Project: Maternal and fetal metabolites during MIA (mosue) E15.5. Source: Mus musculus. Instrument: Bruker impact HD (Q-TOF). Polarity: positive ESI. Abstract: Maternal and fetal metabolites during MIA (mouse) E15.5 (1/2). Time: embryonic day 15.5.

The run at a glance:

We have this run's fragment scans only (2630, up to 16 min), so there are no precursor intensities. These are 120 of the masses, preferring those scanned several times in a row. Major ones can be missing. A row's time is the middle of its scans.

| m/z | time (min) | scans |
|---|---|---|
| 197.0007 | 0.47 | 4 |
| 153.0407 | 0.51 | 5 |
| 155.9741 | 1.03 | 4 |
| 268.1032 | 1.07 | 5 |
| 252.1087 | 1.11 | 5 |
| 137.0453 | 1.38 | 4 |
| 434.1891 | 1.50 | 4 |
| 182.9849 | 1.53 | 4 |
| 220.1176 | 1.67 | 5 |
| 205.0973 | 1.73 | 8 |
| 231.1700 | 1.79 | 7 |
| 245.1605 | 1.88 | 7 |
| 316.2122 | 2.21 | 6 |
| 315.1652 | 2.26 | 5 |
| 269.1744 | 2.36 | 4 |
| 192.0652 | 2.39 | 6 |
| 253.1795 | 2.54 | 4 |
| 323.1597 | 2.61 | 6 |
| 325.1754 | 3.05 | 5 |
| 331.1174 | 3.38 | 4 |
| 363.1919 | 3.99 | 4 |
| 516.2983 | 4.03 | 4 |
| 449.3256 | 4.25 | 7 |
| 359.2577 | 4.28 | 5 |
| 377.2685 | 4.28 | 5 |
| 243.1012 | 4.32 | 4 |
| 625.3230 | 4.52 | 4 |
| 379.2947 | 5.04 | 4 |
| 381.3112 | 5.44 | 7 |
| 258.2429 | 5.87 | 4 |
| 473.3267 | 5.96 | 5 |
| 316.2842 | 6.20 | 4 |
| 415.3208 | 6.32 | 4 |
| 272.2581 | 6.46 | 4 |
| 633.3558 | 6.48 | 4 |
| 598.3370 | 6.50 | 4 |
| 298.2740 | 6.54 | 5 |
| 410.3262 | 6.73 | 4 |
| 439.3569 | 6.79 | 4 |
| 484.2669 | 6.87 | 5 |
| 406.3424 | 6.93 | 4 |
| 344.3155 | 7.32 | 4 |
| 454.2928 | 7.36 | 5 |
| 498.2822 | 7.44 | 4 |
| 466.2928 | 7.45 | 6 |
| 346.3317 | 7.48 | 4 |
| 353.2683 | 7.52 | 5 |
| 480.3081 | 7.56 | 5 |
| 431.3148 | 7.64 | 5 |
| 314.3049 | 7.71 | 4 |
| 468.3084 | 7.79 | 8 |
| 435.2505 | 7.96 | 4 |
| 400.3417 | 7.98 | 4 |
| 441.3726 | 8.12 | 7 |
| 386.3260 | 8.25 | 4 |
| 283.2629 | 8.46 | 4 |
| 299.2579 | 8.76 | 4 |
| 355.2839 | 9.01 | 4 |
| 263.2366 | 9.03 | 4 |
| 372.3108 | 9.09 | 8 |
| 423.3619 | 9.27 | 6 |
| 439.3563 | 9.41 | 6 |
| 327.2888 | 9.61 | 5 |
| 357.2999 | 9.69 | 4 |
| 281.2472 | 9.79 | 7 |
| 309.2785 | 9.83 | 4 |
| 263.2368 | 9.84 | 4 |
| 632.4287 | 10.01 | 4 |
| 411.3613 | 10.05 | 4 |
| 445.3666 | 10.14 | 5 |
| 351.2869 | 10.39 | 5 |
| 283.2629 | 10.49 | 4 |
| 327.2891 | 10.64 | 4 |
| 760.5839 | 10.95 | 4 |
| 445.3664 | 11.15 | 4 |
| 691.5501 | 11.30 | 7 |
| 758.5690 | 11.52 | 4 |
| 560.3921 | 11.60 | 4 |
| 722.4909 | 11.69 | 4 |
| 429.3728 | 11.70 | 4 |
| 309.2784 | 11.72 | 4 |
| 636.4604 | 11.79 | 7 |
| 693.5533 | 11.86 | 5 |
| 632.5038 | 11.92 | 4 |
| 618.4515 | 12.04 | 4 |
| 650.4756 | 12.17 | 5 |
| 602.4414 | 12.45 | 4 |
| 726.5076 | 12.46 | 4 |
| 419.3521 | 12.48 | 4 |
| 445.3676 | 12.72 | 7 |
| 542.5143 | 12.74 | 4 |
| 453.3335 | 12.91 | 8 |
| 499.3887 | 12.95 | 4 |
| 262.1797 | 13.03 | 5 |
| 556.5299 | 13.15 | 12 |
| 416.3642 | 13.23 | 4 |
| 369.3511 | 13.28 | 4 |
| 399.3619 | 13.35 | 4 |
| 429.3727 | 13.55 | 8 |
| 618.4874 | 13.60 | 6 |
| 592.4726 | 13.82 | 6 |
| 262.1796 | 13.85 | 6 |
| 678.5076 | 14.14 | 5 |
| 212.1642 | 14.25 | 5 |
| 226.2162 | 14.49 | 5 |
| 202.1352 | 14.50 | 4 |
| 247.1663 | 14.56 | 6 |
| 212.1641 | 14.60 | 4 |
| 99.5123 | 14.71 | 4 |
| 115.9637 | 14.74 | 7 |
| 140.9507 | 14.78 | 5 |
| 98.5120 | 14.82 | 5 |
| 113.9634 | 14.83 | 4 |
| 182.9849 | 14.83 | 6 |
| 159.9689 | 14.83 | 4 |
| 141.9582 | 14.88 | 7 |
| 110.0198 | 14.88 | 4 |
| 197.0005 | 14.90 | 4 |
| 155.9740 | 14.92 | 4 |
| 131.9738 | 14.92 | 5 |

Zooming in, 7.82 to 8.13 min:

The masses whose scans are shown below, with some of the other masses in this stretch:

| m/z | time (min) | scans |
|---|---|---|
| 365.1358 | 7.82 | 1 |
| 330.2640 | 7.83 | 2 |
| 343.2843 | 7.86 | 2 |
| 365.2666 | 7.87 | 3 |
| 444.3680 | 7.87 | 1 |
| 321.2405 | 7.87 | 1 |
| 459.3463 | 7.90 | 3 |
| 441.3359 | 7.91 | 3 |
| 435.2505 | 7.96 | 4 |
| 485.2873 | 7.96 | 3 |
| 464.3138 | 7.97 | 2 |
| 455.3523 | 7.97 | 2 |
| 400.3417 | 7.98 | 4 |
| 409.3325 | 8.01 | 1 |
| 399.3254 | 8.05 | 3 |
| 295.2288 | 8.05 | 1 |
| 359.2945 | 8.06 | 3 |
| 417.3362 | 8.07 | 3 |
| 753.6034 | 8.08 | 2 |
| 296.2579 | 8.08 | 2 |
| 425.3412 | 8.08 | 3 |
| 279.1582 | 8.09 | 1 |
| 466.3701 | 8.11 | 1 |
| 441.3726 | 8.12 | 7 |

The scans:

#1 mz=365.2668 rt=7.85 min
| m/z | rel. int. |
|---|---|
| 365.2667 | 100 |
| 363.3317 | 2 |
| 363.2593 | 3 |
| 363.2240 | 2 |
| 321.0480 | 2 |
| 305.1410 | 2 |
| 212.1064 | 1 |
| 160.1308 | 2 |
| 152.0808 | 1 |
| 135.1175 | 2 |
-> Best ion formula, uncertain: C20H38NaO4+. Another ion of the same compound would help confirm this.

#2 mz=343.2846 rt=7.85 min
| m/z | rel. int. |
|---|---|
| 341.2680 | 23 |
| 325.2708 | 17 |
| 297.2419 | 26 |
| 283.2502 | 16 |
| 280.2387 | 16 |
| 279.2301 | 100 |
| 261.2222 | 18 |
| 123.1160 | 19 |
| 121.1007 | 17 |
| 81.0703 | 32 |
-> Best ion formula, uncertain: C20H39O4+.

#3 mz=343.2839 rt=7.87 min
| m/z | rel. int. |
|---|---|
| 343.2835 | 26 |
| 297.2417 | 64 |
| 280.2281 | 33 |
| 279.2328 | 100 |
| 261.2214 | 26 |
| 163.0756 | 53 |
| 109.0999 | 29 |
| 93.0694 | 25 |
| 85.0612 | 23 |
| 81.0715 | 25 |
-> Ion formula C20H39O4+; adduct and structure open.

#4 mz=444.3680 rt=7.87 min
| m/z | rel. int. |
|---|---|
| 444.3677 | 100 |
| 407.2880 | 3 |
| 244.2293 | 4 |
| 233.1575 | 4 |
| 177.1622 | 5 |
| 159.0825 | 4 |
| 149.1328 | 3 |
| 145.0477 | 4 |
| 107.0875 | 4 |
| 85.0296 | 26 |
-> Best ion formula, uncertain: C25H50NO5+.

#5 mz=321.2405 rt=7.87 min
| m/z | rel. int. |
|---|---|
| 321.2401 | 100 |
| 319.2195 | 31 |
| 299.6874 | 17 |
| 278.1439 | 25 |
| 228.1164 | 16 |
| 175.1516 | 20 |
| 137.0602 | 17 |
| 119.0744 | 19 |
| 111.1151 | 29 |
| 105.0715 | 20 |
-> No confident match or formula.

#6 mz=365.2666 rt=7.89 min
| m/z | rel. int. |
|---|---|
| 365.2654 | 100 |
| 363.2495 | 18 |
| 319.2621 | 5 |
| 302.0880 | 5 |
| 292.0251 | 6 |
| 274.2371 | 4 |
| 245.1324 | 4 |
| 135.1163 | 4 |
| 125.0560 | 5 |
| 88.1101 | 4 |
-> Ion formula C20H38NaO4+; adduct and structure open. Another ion of the same compound would help confirm this.

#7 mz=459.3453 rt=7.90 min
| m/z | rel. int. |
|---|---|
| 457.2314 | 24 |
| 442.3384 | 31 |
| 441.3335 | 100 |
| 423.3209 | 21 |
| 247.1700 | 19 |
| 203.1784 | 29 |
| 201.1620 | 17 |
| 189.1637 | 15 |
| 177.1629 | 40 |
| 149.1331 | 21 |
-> Ion C29H47O4+, likely [M+H]+ of C29H46O4; structure open.

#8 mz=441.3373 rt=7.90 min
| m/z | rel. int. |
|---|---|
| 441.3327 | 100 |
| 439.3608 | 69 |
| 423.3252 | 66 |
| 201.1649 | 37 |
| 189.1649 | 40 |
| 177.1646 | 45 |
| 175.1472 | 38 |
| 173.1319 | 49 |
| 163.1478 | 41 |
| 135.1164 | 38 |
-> Appears at about the same time as scan 7, and the two masses fit one molecule, C29H46O4, as [M+H]+ there and [M+H-H2O]+ here. Without that clue: Low-mass fragments fit 173.1319 C13H17+, 163.1478 C12H19+, 135.1164 C10H15+.

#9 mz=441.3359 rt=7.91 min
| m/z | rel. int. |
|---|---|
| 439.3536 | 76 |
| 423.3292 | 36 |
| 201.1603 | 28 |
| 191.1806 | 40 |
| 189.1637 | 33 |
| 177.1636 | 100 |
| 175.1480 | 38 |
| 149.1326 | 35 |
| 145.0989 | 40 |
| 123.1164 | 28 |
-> Elutes with scan 7, and the two masses fit one molecule, C29H46O4, as [M+H]+ there and [M+H-H2O]+ here. Going by this scan only: Low-mass fragments fit 149.1326 C11H17+, 123.1164 C9H15+.

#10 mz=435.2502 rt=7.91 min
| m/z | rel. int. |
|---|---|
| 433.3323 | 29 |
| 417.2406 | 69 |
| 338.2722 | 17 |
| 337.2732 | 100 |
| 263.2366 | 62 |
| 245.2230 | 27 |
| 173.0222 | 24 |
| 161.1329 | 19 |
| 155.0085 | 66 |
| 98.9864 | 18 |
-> Tentatively the lipid LPA 18:2 (C21H39O7P, [M+H]+). This scan alone may not settle the call.
Peaks:
- 161.1329: C12H17+
- 263.2366: C18H31O+
- 337.2732: C21H37O3+ loss of H3PO4
- 417.2406: C21H38O6P+ loss of H2O

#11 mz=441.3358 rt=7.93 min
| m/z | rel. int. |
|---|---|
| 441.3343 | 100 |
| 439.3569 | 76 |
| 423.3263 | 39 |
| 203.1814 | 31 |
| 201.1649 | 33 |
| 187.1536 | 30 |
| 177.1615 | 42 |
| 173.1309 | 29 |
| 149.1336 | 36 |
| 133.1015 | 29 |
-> Appears at about the same time as scan 7, and together they fit one molecule, C29H46O4, as [M+H]+ there and [M+H-H2O]+ here. So this ion is probably C29H45O3+.

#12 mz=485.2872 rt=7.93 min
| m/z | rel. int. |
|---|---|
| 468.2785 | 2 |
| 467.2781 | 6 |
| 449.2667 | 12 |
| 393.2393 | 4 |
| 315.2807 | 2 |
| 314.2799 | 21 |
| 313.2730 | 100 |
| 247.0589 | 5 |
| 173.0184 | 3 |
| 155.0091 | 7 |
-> C22H45O9P, seen as [M+H]+: LPG 16:0. Class: lysophosphatidylglycerol.
Peaks:
- 313.2730: C19H37O3+
- 449.2667: C22H42O7P+ loss of 2 H2O

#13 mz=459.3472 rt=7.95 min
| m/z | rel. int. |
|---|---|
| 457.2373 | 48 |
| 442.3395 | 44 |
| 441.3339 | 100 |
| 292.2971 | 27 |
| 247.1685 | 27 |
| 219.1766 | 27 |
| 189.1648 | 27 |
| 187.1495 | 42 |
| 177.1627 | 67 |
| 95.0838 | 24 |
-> Ion formula C29H47O4+; adduct and structure open. This scan alone may not settle the call.

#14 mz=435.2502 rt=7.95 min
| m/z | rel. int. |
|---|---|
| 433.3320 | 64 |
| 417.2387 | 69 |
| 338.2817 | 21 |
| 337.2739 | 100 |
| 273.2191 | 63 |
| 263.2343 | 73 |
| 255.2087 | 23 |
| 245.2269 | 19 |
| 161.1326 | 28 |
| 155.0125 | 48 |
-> Probably LPA 18:2, C21H39O7P, as [M+H]+. This scan alone may not settle the call.
Peaks:
- 161.1326: C12H17+
- 245.2269: C18H29+
- 337.2739: C21H37O3+ loss of H3PO4
- 417.2387: C21H38O6P+ loss of H2O

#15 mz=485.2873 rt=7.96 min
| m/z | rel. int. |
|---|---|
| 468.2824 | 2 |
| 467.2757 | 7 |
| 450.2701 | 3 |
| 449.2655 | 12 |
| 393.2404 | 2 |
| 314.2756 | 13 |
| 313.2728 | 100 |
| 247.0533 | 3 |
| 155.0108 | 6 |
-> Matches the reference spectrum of LPG 16:0: C22H45O9P, ion [M+H]+. (lysophosphatidylglycerol).
Peaks:
- 155.0108: C3H8O5P+
- 313.2728: C19H37O3+
- 393.2404: C19H38O6P+ loss of C3H8O3
- 449.2655: C22H42O7P+ loss of 2 H2O

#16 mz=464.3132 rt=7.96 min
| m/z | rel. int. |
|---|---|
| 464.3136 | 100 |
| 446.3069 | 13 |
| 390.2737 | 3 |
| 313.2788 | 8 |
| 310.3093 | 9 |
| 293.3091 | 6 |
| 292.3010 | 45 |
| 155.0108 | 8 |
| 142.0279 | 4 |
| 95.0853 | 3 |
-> Low-mass fragments fit 95.0853 C7H11+.

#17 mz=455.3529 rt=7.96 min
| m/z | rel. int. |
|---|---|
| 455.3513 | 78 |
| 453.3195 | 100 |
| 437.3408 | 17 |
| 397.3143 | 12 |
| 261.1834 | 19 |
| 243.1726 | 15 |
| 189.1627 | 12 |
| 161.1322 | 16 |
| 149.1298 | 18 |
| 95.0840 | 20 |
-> Ion formula C30H47O3+; adduct and structure open. This scan alone may not settle the call.

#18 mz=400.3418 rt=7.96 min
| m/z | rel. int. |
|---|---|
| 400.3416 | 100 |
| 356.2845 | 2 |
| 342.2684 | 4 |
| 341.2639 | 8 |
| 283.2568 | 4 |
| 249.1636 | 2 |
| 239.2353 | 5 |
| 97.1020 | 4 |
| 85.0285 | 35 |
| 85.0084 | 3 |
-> Ion formula C23H46NO4+; adduct and structure open. Likely class: Fatty Acyls.
Peaks:
- 85.0285: C4H5O2+
- 97.1020: C7H13+
- 400.3416: precursor

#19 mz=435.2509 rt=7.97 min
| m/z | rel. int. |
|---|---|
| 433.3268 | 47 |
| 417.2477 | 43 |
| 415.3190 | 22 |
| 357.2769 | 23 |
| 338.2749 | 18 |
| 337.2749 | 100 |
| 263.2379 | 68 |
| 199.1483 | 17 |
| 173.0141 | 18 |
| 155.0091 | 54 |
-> Best ion formula, uncertain: C21H40O7P+.

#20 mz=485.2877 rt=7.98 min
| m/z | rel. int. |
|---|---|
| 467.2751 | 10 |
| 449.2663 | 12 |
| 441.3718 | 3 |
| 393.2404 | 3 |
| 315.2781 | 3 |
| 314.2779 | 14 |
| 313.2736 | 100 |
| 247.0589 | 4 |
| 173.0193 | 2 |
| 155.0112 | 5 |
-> Lipid LPG 16:0 (C22H45O9P, [M+H]+), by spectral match. Compound class: lysophosphatidylglycerol.
Peaks:
- 313.2736: C19H37O3+
- 393.2404: C19H38O6P+ loss of C3H8O3
- 449.2663: C22H42O7P+ loss of 2 H2O

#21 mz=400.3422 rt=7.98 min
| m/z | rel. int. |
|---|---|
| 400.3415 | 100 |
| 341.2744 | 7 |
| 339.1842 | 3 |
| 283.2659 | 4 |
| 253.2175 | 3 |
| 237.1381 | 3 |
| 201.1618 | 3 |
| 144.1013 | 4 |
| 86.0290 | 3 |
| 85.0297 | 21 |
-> Ion formula C23H46NO4+; adduct and structure open.

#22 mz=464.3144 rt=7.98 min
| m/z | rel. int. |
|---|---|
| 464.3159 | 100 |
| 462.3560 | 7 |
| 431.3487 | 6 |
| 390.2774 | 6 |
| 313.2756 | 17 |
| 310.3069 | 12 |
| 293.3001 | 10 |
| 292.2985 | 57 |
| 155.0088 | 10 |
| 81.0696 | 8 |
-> Low-mass fragments fit 81.0696 C6H9+. Formula candidates: C30H42NO3+, score 0.10. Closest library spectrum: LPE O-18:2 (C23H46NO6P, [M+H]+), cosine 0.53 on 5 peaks; too weak to name it.

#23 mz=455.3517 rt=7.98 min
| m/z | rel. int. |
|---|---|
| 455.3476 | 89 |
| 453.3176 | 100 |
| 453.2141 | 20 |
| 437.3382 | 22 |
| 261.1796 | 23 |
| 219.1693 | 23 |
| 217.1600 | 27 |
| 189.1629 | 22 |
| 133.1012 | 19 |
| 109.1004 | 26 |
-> Low-mass fragments fit 133.1012 C10H13+, 109.1004 C8H13+.

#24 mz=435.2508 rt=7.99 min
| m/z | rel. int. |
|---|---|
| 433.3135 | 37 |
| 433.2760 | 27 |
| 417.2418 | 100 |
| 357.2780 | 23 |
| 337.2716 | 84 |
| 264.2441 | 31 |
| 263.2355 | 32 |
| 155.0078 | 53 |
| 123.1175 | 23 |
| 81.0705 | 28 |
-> Best ion formula, uncertain: C21H40O7P+.

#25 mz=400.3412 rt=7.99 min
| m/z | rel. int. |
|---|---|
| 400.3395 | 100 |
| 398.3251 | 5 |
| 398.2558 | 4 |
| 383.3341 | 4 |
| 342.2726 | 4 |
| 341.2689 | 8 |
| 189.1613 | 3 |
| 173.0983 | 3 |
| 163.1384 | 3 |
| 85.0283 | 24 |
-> Ion formula C23H46NO4+; adduct and structure open.

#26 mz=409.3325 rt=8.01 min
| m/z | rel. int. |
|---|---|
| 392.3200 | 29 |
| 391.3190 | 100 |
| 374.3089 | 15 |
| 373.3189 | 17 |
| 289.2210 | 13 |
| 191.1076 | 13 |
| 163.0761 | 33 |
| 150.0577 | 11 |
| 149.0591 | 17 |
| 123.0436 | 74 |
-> Low-mass fragments fit 123.0436 C7H7O2+.

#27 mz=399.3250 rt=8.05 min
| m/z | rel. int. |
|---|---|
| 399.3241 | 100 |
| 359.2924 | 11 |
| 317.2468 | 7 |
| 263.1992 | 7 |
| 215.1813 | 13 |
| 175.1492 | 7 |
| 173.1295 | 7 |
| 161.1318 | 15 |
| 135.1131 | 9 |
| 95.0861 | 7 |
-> Ion formula C27H43O2+; adduct and structure open.

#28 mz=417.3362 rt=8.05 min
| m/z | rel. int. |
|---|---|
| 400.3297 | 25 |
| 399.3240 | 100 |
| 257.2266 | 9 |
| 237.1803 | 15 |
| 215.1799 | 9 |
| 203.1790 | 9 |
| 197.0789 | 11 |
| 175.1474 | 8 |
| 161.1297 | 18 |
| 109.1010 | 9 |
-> Ion formula C27H45O3+; adduct and structure open. Likely class: Steroids and steroid derivatives.
Peaks:
- 109.1010: C8H13+
- 175.1474: C13H19+
- 203.1790: C15H23+
- 215.1799: C16H23+
- 257.2266: C19H29+
- 399.3240: C27H43O2+ loss of H2O

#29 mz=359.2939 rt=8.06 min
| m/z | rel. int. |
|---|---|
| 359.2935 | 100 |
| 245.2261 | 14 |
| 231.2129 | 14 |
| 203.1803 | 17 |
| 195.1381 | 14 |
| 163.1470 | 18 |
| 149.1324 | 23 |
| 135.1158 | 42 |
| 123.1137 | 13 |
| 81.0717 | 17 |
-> Ion formula C24H39O2+; adduct and structure open.

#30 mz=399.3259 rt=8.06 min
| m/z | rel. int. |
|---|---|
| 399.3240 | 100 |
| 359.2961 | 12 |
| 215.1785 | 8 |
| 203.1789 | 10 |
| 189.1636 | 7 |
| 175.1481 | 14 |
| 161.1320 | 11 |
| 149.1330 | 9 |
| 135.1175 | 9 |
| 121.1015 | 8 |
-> Best ion formula, uncertain: C27H43O2+.
Peaks:
- 121.1015: C9H13+
- 135.1175: C10H15+
- 149.1330: C11H17+
- 161.1320: C12H17+
- 175.1481: C13H19+
- 189.1636: C14H21+
- 203.1789: C15H23+
- 215.1785: C16H23+
- 399.3240: precursor

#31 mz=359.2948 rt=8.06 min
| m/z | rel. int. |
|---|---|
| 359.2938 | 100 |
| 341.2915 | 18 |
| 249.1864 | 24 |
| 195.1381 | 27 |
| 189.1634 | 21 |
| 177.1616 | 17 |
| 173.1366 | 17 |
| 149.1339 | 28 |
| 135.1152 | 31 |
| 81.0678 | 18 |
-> Best ion formula, uncertain: C24H39O2+.

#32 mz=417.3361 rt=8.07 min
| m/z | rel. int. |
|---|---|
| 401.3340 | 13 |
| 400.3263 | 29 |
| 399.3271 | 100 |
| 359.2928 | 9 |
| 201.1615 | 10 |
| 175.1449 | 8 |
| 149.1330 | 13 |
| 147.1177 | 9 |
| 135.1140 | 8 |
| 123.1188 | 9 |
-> Ion formula C27H45O3+; adduct and structure open.

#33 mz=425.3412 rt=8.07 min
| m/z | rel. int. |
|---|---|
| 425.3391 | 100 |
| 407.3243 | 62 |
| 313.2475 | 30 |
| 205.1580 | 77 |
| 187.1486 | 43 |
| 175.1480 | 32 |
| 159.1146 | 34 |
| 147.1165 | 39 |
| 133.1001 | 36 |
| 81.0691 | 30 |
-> Ion formula C29H45O2+; adduct and structure open.

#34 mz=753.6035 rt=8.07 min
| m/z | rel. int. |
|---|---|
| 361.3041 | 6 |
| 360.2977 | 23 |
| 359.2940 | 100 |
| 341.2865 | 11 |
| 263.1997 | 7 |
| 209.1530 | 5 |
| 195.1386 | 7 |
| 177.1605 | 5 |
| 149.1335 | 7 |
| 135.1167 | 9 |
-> Lithocholic acid, C24H40O3, [2M+H]+, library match (level 2). SMILES O=C(O)CCC(C)C1CCC2C3CCC4CC(O)CCC4(C)C3CCC12C A positional isomer or stereoisomer could give the same spectrum. Belongs to Lipids and lipid-like molecules > Steroids and steroid derivatives.
Peaks:
- 135.1167: C10H15+
- 209.1530: C13H21O2+
- 263.1997: C17H27O2+
- 359.2940: C24H39O2+

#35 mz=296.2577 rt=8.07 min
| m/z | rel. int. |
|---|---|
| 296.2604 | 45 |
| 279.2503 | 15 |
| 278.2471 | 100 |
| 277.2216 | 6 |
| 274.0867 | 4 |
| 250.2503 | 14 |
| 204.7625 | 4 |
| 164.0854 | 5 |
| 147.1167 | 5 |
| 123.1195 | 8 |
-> Precursor loses H2O to 278.2471. Formula candidates: C18H34NO2+, score 0.71. The first would be C18H33NO2 as [M+H]+. Under C18H34NO2+: assigned ions: 278.2471 C18H32NO+, 147.1167 C11H15+.

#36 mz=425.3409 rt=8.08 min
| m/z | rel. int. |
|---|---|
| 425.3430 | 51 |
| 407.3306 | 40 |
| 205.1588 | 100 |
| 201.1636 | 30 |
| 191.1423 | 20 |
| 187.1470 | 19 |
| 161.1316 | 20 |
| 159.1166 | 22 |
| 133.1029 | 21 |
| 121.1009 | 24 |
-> Ion C29H45O2+, likely [M+H]+ of C29H44O2; structure open.
Peaks:
- 121.1009: C9H13+
- 159.1166: C12H15+
- 161.1316: C12H17+
- 187.1470: C14H19+
- 191.1423: C13H19O+
- 201.1636: C15H21+
- 205.1588: C14H21O+
- 407.3306: C29H43O+ loss of H2O
- 425.3430: precursor

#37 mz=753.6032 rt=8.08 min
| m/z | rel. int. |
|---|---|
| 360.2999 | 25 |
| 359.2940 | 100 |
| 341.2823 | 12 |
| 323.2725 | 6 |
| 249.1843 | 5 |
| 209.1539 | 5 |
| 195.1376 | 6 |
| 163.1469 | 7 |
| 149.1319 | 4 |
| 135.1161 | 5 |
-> Ion formula C48H81O6+; adduct and structure open. Likely class: Steroids and steroid derivatives.
Peaks:
- 135.1161: C10H15+
- 149.1319: C11H17+
- 163.1469: C12H19+
- 195.1376: C12H19O2+
- 209.1539: C13H21O2+
- 249.1843: C16H25O2+
- 323.2725: C24H35+
- 341.2823: C24H37O+
- 359.2940: C24H39O2+

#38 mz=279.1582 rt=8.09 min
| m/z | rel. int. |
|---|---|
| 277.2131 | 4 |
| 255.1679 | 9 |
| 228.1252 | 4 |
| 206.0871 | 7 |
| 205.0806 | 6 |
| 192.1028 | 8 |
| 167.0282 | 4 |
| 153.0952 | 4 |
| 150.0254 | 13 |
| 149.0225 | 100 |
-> Ion C16H23O4+, likely [M+H]+ of C16H22O4; structure open. Likely class: Benzene and substituted derivatives.
Peaks:
- 149.0225: C8H5O3+
Chance of each structure for C16H22O4 [M+H]+:
- Dibutyl phthalate, CCCCOC(=O)c1ccccc1C(=O)OCCCC: 0.27
- Diisobutyl phthalate, CC(C)COC(=O)c1ccccc1C(=O)OCC(C)C: 0.08
- other: 0.65

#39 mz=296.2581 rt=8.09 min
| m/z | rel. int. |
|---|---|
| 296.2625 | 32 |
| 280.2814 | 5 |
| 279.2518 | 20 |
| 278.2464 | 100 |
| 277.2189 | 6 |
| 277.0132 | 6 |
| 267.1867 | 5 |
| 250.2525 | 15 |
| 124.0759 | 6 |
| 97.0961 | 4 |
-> Best ion formula, uncertain: C18H34NO2+. This spectrum alone may not be enough to confirm it.
Peaks:
- 124.0759: C7H10NO+
- 250.2525: C17H32N+ loss of CH2O2
- 278.2464: C18H32NO+ loss of H2O

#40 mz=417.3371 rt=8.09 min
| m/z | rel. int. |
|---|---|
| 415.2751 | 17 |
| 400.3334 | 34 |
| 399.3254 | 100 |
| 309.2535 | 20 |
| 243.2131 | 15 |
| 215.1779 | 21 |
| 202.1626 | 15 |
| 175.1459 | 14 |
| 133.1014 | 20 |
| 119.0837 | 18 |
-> Ion formula C27H45O3+; adduct and structure open.

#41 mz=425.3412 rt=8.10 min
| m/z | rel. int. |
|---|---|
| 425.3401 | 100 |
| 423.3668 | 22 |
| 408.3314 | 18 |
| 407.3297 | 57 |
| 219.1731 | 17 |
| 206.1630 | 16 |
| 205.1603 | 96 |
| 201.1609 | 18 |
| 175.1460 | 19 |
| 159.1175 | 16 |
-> Ion formula C29H45O2+; adduct and structure open. This scan alone may not settle the call.

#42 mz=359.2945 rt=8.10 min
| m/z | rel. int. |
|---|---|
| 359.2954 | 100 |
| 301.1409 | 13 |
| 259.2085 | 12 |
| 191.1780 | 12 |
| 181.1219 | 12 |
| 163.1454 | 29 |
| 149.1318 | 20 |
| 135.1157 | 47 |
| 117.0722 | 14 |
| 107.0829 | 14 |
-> Appears at about the same time as scan 34, and together they fit one molecule, C24H40O3, as [2M+H]+ there and [M+H-H2O]+ here. So this ion is probably C24H39O2+.

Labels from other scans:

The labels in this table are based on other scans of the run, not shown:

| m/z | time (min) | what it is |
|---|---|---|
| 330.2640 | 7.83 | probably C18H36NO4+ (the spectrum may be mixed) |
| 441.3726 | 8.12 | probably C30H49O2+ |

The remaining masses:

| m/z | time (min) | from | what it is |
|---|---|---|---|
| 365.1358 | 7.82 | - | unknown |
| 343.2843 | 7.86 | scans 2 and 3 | tentatively C20H39O4+ |
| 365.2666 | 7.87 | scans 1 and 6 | tentatively C20H38NaO4+ |
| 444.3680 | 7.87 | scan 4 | tentatively C25H50NO5+ |
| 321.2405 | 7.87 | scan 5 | unknown |
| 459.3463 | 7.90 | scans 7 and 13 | probably C29H46O4 [M+H]+ |
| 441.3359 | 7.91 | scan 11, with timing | probably [M+H-H2O]+ of the molecule that gives 459.3463 (C29H46O4) |
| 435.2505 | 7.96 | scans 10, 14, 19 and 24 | likely LPA 18:2, C21H39O7P [M+H]+ |
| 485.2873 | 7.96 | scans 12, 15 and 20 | putatively LPG 16:0, C22H45O9P [M+H]+ |
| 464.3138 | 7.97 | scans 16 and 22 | unknown |
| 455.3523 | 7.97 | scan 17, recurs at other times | probably C30H47O3+ (perhaps background, or a peak's tail) |
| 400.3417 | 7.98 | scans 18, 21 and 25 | C23H46NO4+ |
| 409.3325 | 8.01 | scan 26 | unknown |
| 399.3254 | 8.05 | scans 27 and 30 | probably C27H43O2+ |
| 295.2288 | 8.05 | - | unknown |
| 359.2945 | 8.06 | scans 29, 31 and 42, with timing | probably [M+H-H2O]+ of the molecule that gives 753.6034 (putatively Lithocholic acid) |
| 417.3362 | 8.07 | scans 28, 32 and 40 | C27H45O3+ |
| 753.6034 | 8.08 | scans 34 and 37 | putatively Lithocholic acid, C24H40O3 [2M+H]+ |
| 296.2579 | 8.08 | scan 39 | tentatively C18H34NO2+ |
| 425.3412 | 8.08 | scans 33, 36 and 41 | probably C29H44O2 [M+H]+ |
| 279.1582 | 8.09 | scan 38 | probably C16H22O4 [M+H]+ |
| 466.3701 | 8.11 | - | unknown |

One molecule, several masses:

- At 7.90 min, 2 masses probably come from one molecule, C29H46O4: 459.3463 [M+H]+ and 441.3359 [M+H-H2O]+.
- At 8.08 min, 2 masses probably come from one molecule, putatively Lithocholic acid (C24H40O3): 753.6034 [2M+H]+ and 359.2945 [M+H-H2O]+.